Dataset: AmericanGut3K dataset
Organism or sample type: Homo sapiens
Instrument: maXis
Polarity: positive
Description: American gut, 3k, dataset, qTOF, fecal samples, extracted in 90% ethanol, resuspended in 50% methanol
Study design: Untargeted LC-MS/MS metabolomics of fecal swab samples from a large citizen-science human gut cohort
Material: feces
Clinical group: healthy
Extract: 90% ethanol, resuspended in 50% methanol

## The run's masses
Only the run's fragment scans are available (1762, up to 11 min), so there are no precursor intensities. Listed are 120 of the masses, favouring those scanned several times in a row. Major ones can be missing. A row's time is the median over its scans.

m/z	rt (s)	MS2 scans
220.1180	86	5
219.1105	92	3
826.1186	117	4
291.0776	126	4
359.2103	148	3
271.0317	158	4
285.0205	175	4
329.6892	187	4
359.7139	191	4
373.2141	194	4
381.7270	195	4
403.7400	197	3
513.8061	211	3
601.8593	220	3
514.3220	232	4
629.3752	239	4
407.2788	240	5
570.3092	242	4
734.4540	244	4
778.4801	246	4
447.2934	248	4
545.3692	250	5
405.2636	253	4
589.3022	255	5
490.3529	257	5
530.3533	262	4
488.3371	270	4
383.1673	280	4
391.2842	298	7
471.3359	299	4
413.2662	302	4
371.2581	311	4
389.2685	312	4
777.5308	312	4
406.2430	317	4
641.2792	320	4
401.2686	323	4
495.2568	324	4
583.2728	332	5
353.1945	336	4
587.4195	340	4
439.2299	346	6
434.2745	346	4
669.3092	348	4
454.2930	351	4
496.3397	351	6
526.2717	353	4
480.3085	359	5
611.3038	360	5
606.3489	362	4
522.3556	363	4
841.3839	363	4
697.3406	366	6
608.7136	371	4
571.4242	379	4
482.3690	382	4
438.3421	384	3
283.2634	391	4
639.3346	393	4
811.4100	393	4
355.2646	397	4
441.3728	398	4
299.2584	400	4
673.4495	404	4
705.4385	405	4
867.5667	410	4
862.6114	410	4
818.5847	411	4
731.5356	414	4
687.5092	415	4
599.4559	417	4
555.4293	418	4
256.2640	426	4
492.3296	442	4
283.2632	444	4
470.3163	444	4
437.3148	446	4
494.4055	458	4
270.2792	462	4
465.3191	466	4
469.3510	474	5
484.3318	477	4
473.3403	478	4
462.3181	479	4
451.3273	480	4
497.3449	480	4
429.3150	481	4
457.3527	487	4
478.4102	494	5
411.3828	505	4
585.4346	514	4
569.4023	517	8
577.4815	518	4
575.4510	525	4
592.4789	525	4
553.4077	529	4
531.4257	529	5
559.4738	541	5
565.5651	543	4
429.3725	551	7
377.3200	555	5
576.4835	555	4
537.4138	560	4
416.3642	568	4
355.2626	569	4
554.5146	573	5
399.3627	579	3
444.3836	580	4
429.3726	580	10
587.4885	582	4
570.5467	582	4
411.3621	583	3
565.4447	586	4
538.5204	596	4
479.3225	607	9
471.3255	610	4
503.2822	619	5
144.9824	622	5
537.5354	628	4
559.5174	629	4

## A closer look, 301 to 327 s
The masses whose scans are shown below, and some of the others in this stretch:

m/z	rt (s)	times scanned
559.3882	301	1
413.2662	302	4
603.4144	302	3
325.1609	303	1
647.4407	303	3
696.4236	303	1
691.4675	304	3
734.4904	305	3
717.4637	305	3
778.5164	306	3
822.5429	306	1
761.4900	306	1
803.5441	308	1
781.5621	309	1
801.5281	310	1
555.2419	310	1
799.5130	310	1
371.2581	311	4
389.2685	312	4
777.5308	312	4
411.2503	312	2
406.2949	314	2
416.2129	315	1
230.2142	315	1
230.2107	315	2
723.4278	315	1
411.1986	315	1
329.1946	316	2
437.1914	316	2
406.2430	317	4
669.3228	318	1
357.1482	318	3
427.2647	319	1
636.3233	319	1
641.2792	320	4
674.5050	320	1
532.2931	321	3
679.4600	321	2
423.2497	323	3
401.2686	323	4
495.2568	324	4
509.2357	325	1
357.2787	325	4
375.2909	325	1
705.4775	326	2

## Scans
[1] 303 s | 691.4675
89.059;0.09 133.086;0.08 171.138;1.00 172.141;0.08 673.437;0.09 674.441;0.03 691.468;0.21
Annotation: Tentatively CCCCCCCC(=O)OCCOCCOCCOCCOCCOCCOCCOCCOCCOCCOCCOCCO (C32H64O14, [M+NH4]+). The selected precursor is its M+1 isotope peak. (p = 0.55)

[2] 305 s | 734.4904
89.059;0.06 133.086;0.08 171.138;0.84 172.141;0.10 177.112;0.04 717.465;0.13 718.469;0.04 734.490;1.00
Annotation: Likely CCCCCCCC(=O)OCCOCCOCCOCCOCCOCCOCCOCCOCCOCCOCCOCCOCCO (C34H68O15, [M+NH4]+). (p = 0.74). Likely class: Fatty Acyls.
Fragment ions:
m/z 89.059 C4H9O2+ (piece *CCOCCO)
m/z 133.086 C6H13O3+ (piece *CCOCCOCCO)
m/z 171.138 C10H19O2+ (piece *CCOC(=O)CCCCCCC)
m/z 177.112 C8H17O4+ (piece *CCOCCOCCOCCO)
m/z 717.465 C34H69O15+
m/z 734.490 C34H72NO15+ (precursor)
Ranked candidates for C34H68O15 [M+NH4]+:
CCCCCCCC(=O)OCCOCCOCCOCCOCCOCCOCCOCCOCCOCCOCCOCCOCCO: 0.74
CCCCC(CC)C(=O)OCCOCCOCCOCCOCCOCCOCCOCCOCCOCCOCCOCCOCCO: 0.04
none of these: 0.22

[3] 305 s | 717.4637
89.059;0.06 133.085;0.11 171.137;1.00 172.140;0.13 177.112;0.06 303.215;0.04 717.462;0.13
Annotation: Appears at about the same time as scan 2, and together they fit one molecule, C34H68O15, as [M+NH4]+ there and [M+H]+ here. Likely CCCCCCCC(=O)OCCOCCOCCOCCOCCOCCOCCOCCOCCOCCOCCOCCOCCO (C34H68O15, [M+H]+). (p = 0.75). Likely class: Fatty Acyls.
Fragment ions:
m/z 89.059 C4H9O2+ (piece *CCOCCO)
m/z 133.085 C6H13O3+ (piece *CCOCCOCCO)
m/z 171.137 C10H19O2+ (piece *CCOC(=O)CCCCCCC)
m/z 177.112 C8H17O4+ (piece *CCOCCOCCOCCO)
m/z 717.462 C34H69O15+ (precursor)
Ranked candidates for C34H68O15 [M+H]+:
CCCCCCCC(=O)OCCOCCOCCOCCOCCOCCOCCOCCOCCOCCOCCOCCOCCO: 0.75
none of these: 0.25

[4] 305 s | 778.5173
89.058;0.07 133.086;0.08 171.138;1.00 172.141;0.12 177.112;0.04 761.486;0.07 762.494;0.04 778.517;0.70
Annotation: Likely CCCCCCCC(=O)OCCOCCOCCOCCOCCOCCOCCOCCOCCOCCOCCOCCOCCOCCO (C36H72O16, [M+NH4]+). (p = 0.72).
Fragment ions:
m/z 133.086 C6H13O3+ (piece *CCOCCOCCO)
m/z 171.138 C10H19O2+ (piece *CCOC(=O)CCCCCCC)
m/z 177.112 C8H17O4+ (piece *CCOCCOCCOCCO)
m/z 761.486 C36H73O16+
m/z 778.517 C36H76NO16+ (precursor)
Ranked candidates for C36H72O16 [M+NH4]+:
CCCCCCCC(=O)OCCOCCOCCOCCOCCOCCOCCOCCOCCOCCOCCOCCOCCOCCO: 0.72
CCCCC(CC)C(=O)OCCOCCOCCOCCOCCOCCOCCOCCOCCOCCOCCOCCOCCOCCO: 0.04
none of these: 0.24

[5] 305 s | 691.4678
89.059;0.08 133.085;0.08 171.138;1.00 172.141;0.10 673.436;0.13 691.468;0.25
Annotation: Tentatively CCCCCCCC(=O)OCCOCCOCCOCCOCCOCCOCCOCCOCCOCCOCCOCCO (C32H64O14, [M+NH4]+). The selected precursor is its M+1 isotope peak. (p = 0.53)

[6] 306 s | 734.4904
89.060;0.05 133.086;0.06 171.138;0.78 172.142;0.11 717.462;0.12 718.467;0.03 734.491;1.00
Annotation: Likely CCCCCCCC(=O)OCCOCCOCCOCCOCCOCCOCCOCCOCCOCCOCCOCCOCCO (C34H68O15, [M+NH4]+). (p = 0.74).
Fragment ions:
m/z 89.060 C4H9O2+ (piece *CCOCCO)
m/z 133.086 C6H13O3+ (piece *CCOCCOCCO)
m/z 171.138 C10H19O2+ (piece *CCOC(=O)CCCCCCC)
m/z 717.462 C34H69O15+
m/z 734.491 C34H72NO15+ (precursor)
Ranked candidates for C34H68O15 [M+NH4]+:
CCCCCCCC(=O)OCCOCCOCCOCCOCCOCCOCCOCCOCCOCCOCCOCCOCCO: 0.74
CCCCC(CC)C(=O)OCCOCCOCCOCCOCCOCCOCCOCCOCCOCCOCCOCCOCCO: 0.04
none of these: 0.22

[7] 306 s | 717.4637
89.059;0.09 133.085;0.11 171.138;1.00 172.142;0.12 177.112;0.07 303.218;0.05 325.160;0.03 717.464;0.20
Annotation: Appears at about the same time as scan 2, and the two masses fit one molecule, C34H68O15, as [M+NH4]+ there and [M+H]+ here. Likely CCCCCCCC(=O)OCCOCCOCCOCCOCCOCCOCCOCCOCCOCCOCCOCCOCCO (C34H68O15, [M+H]+). (p = 0.74).
Fragment ions:
m/z 89.059 C4H9O2+ (piece *CCOCCO)
m/z 133.085 C6H13O3+ (piece *CCOCCOCCO)
m/z 171.138 C10H19O2+ (piece *CCOC(=O)CCCCCCC)
m/z 177.112 C8H17O4+ (piece *CCOCCOCCOCCO)
m/z 717.464 C34H69O15+ (precursor)
Ranked candidates for C34H68O15 [M+H]+:
CCCCCCCC(=O)OCCOCCOCCOCCOCCOCCOCCOCCOCCOCCOCCOCCOCCO: 0.74
none of these: 0.26

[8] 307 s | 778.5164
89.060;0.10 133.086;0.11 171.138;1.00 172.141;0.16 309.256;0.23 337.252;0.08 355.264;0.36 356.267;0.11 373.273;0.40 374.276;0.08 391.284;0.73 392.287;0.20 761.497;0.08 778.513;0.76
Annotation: Tentatively CCCCCCCC(=O)OCCOCCOCCOCCOCCOCCOCCOCCOCCOCCOCCOCCOCCOCCO (C36H72O16, [M+NH4]+). (p = 0.68).
Fragment ions:
m/z 89.060 C4H9O2+
m/z 133.086 C6H13O3+
m/z 171.138 C10H19O2+
m/z 309.256 C23H33+
m/z 337.252 C24H33O+
m/z 355.264 C24H35O2+
m/z 373.273 C24H37O3+
m/z 391.284 C24H39O4+
m/z 778.513 C36H76NO16+ (precursor)
Ranked candidates for C36H72O16 [M+NH4]+:
CCCCCCCC(=O)OCCOCCOCCOCCOCCOCCOCCOCCOCCOCCOCCOCCOCCOCCO: 0.68
CCCCC(CC)C(=O)OCCOCCOCCOCCOCCOCCOCCOCCOCCOCCOCCOCCOCCOCCO: 0.04
none of these: 0.28

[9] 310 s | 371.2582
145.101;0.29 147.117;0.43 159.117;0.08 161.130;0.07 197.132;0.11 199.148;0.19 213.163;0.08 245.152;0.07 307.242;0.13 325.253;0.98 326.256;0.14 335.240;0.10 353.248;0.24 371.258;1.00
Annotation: The ion is C24H35O3+. Possibly formed in the source. (p = 1.00).
Fragment ions:
m/z 145.101 C11H13+
m/z 147.117 C11H15+
m/z 159.117 C12H15+
m/z 197.132 C15H17+
m/z 199.148 C15H19+
m/z 213.163 C16H21+
m/z 245.152 C16H21O2+
m/z 307.242 C23H31+
m/z 325.253 C23H33O+
m/z 353.248 C24H33O2+
m/z 371.258 C24H35O3+ (precursor)

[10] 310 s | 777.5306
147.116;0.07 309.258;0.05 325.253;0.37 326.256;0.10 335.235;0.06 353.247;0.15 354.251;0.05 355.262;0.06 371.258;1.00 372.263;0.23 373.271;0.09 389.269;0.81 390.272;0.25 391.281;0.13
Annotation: The ion is C48H73O8+. (p = 1.00).
Fragment ions:
m/z 147.116 C11H15+
m/z 309.258 C23H33+
m/z 325.253 C23H33O+
m/z 335.235 C24H31O+
m/z 353.247 C24H33O2+
m/z 355.262 C24H35O2+
m/z 371.258 C24H35O3+
m/z 373.271 C24H37O3+
m/z 389.269 C24H37O4+
m/z 391.281 C24H39O4+

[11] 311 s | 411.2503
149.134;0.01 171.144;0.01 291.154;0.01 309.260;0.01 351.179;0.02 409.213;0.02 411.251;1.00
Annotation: Best ion formula, uncertain: C24H36NaO4+. A better scan would help confirm this.

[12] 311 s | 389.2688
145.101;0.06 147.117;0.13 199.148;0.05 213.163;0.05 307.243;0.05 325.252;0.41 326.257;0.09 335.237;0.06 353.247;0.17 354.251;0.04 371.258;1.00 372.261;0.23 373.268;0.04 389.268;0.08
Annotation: The ion is C24H37O4+. (p = 1.00).
Fragment ions:
m/z 145.101 C11H13+
m/z 147.117 C11H15+
m/z 199.148 C15H19+
m/z 213.163 C16H21+
m/z 307.243 C23H31+
m/z 325.252 C23H33O+
m/z 335.237 C24H31O+
m/z 353.247 C24H33O2+
m/z 371.258 C24H35O3+
m/z 389.268 C24H37O4+ (precursor)

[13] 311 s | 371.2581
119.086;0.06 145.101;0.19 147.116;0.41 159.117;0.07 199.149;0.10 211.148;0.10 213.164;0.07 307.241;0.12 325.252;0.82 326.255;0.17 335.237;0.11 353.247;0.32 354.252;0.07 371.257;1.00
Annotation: The ion is C24H35O3+. Possibly formed in the source. (p = 1.00).
Fragment ions:
m/z 119.086 C9H11+
m/z 145.101 C11H13+
m/z 147.116 C11H15+
m/z 159.117 C12H15+
m/z 199.149 C15H19+
m/z 211.148 C16H19+
m/z 213.164 C16H21+
m/z 307.241 C23H31+
m/z 325.252 C23H33O+
m/z 335.237 C24H31O+
m/z 353.247 C24H33O2+
m/z 371.257 C24H35O3+ (precursor)

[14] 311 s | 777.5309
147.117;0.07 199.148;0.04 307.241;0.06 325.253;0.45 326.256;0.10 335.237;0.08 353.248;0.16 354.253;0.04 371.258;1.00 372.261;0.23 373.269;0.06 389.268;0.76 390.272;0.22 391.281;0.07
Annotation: The ion is C48H73O8+. (p = 1.00). Likely class: Steroids and steroid derivatives.
Fragment ions:
m/z 147.117 C11H15+
m/z 307.241 C23H31+
m/z 325.253 C23H33O+
m/z 335.237 C24H31O+
m/z 353.248 C24H33O2+
m/z 371.258 C24H35O3+
m/z 389.268 C24H37O4+

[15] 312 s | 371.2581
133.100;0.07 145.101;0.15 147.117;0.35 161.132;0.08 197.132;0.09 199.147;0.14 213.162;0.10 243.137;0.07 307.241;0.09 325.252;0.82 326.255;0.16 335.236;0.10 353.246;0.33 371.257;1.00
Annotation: The ion is C24H35O3+. (p = 1.00).
Fragment ions:
m/z 133.100 C10H13+
m/z 145.101 C11H13+
m/z 147.117 C11H15+
m/z 161.132 C12H17+
m/z 197.132 C15H17+
m/z 199.147 C15H19+
m/z 213.162 C16H21+
m/z 243.137 C16H19O2+
m/z 307.241 C23H31+
m/z 325.252 C23H33O+
m/z 335.236 C24H31O+
m/z 353.246 C24H33O2+
m/z 371.257 C24H35O3+ (precursor)

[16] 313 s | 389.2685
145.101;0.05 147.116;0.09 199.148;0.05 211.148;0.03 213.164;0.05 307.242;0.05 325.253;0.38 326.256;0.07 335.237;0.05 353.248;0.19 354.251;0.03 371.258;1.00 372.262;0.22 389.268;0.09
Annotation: The ion is C24H37O4+. (p = 1.00).
Fragment ions:
m/z 145.101 C11H13+
m/z 147.116 C11H15+
m/z 199.148 C15H19+
m/z 213.164 C16H21+
m/z 307.242 C23H31+
m/z 325.253 C23H33O+
m/z 335.237 C24H31O+
m/z 353.248 C24H33O2+
m/z 371.258 C24H35O3+
m/z 389.268 C24H37O4+ (precursor)

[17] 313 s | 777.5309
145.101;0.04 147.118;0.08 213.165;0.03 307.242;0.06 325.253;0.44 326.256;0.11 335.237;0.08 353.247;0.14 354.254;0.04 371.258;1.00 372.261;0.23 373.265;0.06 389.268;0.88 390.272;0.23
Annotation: The ion is C48H73O8+. (p = 1.00). Likely class: Steroids and steroid derivatives.
Fragment ions:
m/z 307.242 C23H31+
m/z 325.253 C23H33O+
m/z 335.237 C24H31O+
m/z 353.247 C24H33O2+
m/z 371.258 C24H35O3+
m/z 389.268 C24H37O4+

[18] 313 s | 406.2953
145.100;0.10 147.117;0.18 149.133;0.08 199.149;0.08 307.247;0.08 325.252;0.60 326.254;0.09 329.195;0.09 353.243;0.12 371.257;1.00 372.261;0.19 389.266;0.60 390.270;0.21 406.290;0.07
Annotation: Likely formula C24H36O4 ([M+NH4]+, ion C24H40NO4+). (p = 0.97).
Fragment ions:
m/z 145.100 C11H13+
m/z 147.117 C11H15+
m/z 149.133 C11H17+
m/z 325.252 C23H33O+
m/z 371.257 C24H35O3+
m/z 389.266 C24H37O4+
m/z 406.290 C24H40NO4+ (precursor)
Ranked candidates for C24H36O4 [M+NH4]+:
3,12-Diketocholanic acid, CC(CCC(=O)O)C1CCC2C3CCC4CC(=O)CCC4(C)C3CC(=O)C12C: 0.40
3,7-Diketocholanic acid, CC(CCC(=O)O)C1CCC2C3C(=O)CC4CC(=O)CCC4(C)C3CCC12C: 0.03
none of these: 0.57

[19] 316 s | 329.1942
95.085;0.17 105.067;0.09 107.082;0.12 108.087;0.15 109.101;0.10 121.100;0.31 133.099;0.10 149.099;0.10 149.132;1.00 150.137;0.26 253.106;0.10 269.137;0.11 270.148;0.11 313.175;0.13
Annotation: Likely formula C17H28O6 ([M+H]+, ion C17H29O6+). A better scan would help confirm this. (p = 0.82).
Fragment ions:
m/z 95.085 C7H11+
m/z 109.101 C8H13+
m/z 121.100 C9H13+
m/z 149.132 C11H17+
m/z 269.137 C14H21O5+

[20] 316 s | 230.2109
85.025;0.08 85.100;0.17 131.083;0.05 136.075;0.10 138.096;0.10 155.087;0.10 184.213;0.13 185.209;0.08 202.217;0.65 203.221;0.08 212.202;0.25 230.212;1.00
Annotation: The ion is C13H28NO2+. A better scan would help confirm this.

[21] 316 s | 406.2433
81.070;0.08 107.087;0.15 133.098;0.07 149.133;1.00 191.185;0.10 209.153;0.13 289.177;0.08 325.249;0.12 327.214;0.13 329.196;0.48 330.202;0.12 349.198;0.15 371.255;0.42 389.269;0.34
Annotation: Likely formula C19H32O8 ([M+NH4]+, ion C19H36NO8+). (p = 0.95).
Fragment ions:
m/z 81.070 C6H9+
m/z 149.133 C11H17+
m/z 209.153 C13H21O2+
m/z 329.196 C17H29O6+

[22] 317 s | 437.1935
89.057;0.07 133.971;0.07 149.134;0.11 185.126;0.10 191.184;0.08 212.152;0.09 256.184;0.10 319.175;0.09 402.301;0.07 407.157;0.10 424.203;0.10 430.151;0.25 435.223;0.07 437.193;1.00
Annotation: Best ion formula, uncertain: C24H30NaO6+. A better scan would help confirm this.

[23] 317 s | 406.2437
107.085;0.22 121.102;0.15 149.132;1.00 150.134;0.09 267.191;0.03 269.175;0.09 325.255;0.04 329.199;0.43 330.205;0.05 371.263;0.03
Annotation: Likely formula C19H32O8 ([M+NH4]+, ion C19H36NO8+). (p = 0.96).
Fragment ions:
m/z 107.085 C8H11+
m/z 121.102 C9H13+
m/z 149.132 C11H17+
m/z 269.175 C15H25O4+

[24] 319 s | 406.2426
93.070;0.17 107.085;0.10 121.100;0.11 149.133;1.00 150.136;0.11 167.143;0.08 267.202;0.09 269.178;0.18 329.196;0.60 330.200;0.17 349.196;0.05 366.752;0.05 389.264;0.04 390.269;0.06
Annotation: Likely formula C19H32O8 ([M+NH4]+, ion C19H36NO8+). (p = 0.95).
Fragment ions:
m/z 93.070 C7H9+
m/z 107.085 C8H11+
m/z 121.100 C9H13+
m/z 149.133 C11H17+
m/z 167.143 C11H19O+
m/z 269.178 C18H23NO+•
m/z 329.196 C17H29O6+

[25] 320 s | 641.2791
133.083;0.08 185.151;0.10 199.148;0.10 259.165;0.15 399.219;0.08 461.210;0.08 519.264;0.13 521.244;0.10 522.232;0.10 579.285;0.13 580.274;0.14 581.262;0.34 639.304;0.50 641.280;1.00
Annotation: Unassigned.

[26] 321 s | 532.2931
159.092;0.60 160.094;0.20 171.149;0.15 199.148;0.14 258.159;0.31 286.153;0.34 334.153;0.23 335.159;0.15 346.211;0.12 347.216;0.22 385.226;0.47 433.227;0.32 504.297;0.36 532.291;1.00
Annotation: Best ion formula, uncertain: C30H38N5O4+. (p = 0.58).
Fragment ions:
m/z 159.092 C10H11N2+
m/z 171.149 C9H19N2O+
m/z 199.148 C15H19+
m/z 258.159 C15H20N3O+
m/z 286.153 C16H20N3O2+
m/z 334.153 C20H20N3O2+
m/z 335.159 C15H21N5O4+•
m/z 346.211 C19H28N3O3+
m/z 385.226 C26H29N2O+
m/z 504.297 C29H38N5O3+
m/z 532.291 C30H38N5O4+ (precursor)

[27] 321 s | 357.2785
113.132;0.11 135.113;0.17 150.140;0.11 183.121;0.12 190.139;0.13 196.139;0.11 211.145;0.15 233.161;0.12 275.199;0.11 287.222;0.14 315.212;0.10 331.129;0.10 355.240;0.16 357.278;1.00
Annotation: The ion is C24H37O2+. A better scan would help confirm this.

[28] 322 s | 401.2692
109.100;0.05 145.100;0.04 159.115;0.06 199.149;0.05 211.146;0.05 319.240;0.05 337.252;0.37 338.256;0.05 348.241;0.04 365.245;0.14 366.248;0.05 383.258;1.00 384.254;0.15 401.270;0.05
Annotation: The ion is C25H37O4+. (p = 0.97).
Fragment ions:
m/z 109.100 C8H13+
m/z 145.100 C11H13+
m/z 199.149 C15H19+
m/z 319.240 C24H31+
m/z 337.252 C24H33O+
m/z 365.245 C25H33O2+
m/z 383.258 C25H35O3+
m/z 401.270 C25H37O4+ (precursor)

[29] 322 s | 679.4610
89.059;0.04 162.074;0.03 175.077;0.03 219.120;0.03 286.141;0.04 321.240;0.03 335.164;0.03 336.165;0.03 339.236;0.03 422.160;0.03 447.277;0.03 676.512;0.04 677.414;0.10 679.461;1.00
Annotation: Best ion formula, uncertain: C33H68NaO12+. This ion alone may not settle the call.

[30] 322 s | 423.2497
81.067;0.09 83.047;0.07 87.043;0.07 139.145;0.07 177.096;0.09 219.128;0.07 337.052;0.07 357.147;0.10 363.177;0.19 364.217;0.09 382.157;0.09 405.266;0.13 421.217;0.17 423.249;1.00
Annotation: No confident match or formula.

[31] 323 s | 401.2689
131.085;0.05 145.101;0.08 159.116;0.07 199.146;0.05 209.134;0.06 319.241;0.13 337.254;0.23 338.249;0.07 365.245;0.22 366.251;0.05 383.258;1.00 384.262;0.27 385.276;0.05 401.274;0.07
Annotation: The ion is C25H37O4+. (p = 0.96).
Fragment ions:
m/z 131.085 C10H11+
m/z 145.101 C11H13+
m/z 159.116 C12H15+
m/z 319.241 C24H31+
m/z 337.254 C24H33O+
m/z 365.245 C25H33O2+
m/z 383.258 C25H35O3+

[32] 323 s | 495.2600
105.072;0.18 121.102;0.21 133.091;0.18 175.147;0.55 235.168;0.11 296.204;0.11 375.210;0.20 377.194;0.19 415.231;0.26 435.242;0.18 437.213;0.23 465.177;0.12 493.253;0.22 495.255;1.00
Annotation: Best ion formula, uncertain: C26H39O9+. A better scan would help confirm this.

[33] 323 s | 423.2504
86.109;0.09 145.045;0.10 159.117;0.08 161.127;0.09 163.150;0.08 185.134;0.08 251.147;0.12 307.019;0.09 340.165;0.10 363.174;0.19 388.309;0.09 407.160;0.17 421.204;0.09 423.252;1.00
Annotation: The ion is C25H36NaO4+. This ion alone may not settle the call.

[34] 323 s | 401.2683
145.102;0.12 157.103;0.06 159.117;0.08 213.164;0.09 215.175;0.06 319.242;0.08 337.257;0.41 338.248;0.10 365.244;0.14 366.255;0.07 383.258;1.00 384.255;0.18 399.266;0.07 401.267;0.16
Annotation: Likely formula C25H36O4 ([M+H]+, ion C25H37O4+). (p = 0.83).
Fragment ions:
m/z 159.117 C12H15+
m/z 213.164 C16H21+
m/z 319.242 C24H31+
m/z 383.258 C25H35O3+

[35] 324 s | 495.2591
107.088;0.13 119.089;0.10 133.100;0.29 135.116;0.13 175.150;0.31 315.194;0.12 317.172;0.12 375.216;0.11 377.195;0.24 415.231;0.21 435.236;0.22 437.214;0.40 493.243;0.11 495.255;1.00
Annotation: Best ion formula, uncertain: C26H39O9+.

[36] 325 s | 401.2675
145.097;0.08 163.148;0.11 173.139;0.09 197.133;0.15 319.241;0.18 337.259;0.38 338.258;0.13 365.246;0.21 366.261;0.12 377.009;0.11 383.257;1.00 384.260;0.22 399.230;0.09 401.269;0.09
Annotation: Likely formula C25H36O4 ([M+H]+, ion C25H37O4+). (p = 0.76).
Fragment ions:
m/z 163.148 C12H19+
m/z 197.133 C15H17+
m/z 319.241 C24H31+
m/z 338.258 C24H34O+•
m/z 365.246 C25H33O2+
m/z 383.257 C25H35O3+
m/z 401.269 C25H37O4+ (precursor)

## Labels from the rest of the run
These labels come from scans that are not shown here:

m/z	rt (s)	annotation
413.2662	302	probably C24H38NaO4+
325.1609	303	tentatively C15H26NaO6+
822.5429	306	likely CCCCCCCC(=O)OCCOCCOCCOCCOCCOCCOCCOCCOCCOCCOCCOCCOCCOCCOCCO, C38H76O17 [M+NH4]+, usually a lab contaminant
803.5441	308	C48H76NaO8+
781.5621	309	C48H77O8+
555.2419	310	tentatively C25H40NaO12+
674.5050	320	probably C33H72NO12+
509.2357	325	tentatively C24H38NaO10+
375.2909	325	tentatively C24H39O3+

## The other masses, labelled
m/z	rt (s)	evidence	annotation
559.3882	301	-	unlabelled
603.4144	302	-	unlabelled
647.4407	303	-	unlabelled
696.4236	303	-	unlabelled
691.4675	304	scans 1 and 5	perhaps an isotope peak of C32H68NO14+
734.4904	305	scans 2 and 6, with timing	probably [M+NH4]+ of the molecule that gives 717.4637 (C34H68O15), usually a lab contaminant
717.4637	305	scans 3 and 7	likely CCCCCCCC(=O)OCCOCCOCCOCCOCCOCCOCCOCCOCCOCCOCCOCCOCCO, C34H68O15 [M+H]+, usually a lab contaminant
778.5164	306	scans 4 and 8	likely CCCCCCCC(=O)OCCOCCOCCOCCOCCOCCOCCOCCOCCOCCOCCOCCOCCOCCO, C36H72O16 [M+NH4]+, usually a lab contaminant
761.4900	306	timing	probably [M+H]+ of the molecule that gives 778.5164 (C36H72O16), usually a lab contaminant
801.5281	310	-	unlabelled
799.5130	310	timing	probably [2M+Na]+ of the molecule that gives 406.2949 (C24H36O4)
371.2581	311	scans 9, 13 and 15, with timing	probably [M+H-H2O]+ of the molecule that gives 406.2949 (C24H36O4)
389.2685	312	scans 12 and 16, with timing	probably [M+H]+ of the molecule that gives 406.2949 (C24H36O4)
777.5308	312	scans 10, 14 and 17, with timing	probably [2M+H]+ of the molecule that gives 406.2949 (C24H36O4)
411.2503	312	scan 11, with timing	probably [M+Na]+ of the molecule that gives 406.2949 (C24H36O4)
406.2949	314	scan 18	probably C24H36O4 [M+NH4]+
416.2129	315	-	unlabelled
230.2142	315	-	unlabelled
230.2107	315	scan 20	probably C13H28NO2+
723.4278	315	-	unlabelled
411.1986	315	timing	probably [M+Na]+ of the molecule that gives 406.2430 (C19H32O8)
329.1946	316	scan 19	probably C17H28O6 [M+H]+
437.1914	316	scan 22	tentatively C24H30NaO6+
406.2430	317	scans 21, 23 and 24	probably C19H32O8 [M+NH4]+
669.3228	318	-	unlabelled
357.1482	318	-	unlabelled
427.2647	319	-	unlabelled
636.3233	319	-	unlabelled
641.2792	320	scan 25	unlabelled
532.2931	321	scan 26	tentatively C30H38N5O4+
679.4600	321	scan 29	tentatively C33H68NaO12+
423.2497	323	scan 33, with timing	probably [M+Na]+ of the molecule that gives 401.2686 (C25H36O4)
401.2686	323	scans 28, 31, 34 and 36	probably C25H36O4 [M+H]+
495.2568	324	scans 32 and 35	tentatively C26H39O9+
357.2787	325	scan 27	probably C24H37O2+
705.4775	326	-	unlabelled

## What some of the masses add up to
- At 305 s, 2 masses probably come from one molecule, likely CCCCCCCC(=O)OCCOCCOCCOCCOCCOCCOCCOCCOCCOCCOCCOCCOCCO (C34H68O15), usually a lab contaminant: 717.4637 [M+H]+ and 734.4904 [M+NH4]+.
- At 306 s, 2 masses probably come from one molecule, likely CCCCCCCC(=O)OCCOCCOCCOCCOCCOCCOCCOCCOCCOCCOCCOCCOCCOCCO (C36H72O16), usually a lab contaminant: 778.5164 [M+NH4]+ and 761.4900 [M+H]+.
- At 314 s, 6 masses probably come from one molecule, C24H36O4: 406.2949 [M+NH4]+, 389.2685 [M+H]+, 411.2503 [M+Na]+, 371.2581 [M+H-H2O]+, 777.5308 [2M+H]+ and 799.5130 [2M+Na]+.
- At 317 s, 2 masses probably come from one molecule, C19H32O8: 406.2430 [M+NH4]+ and 411.1986 [M+Na]+.
- At 323 s, 2 masses probably come from one molecule, C25H36O4: 401.2686 [M+H]+ and 423.2497 [M+Na]+.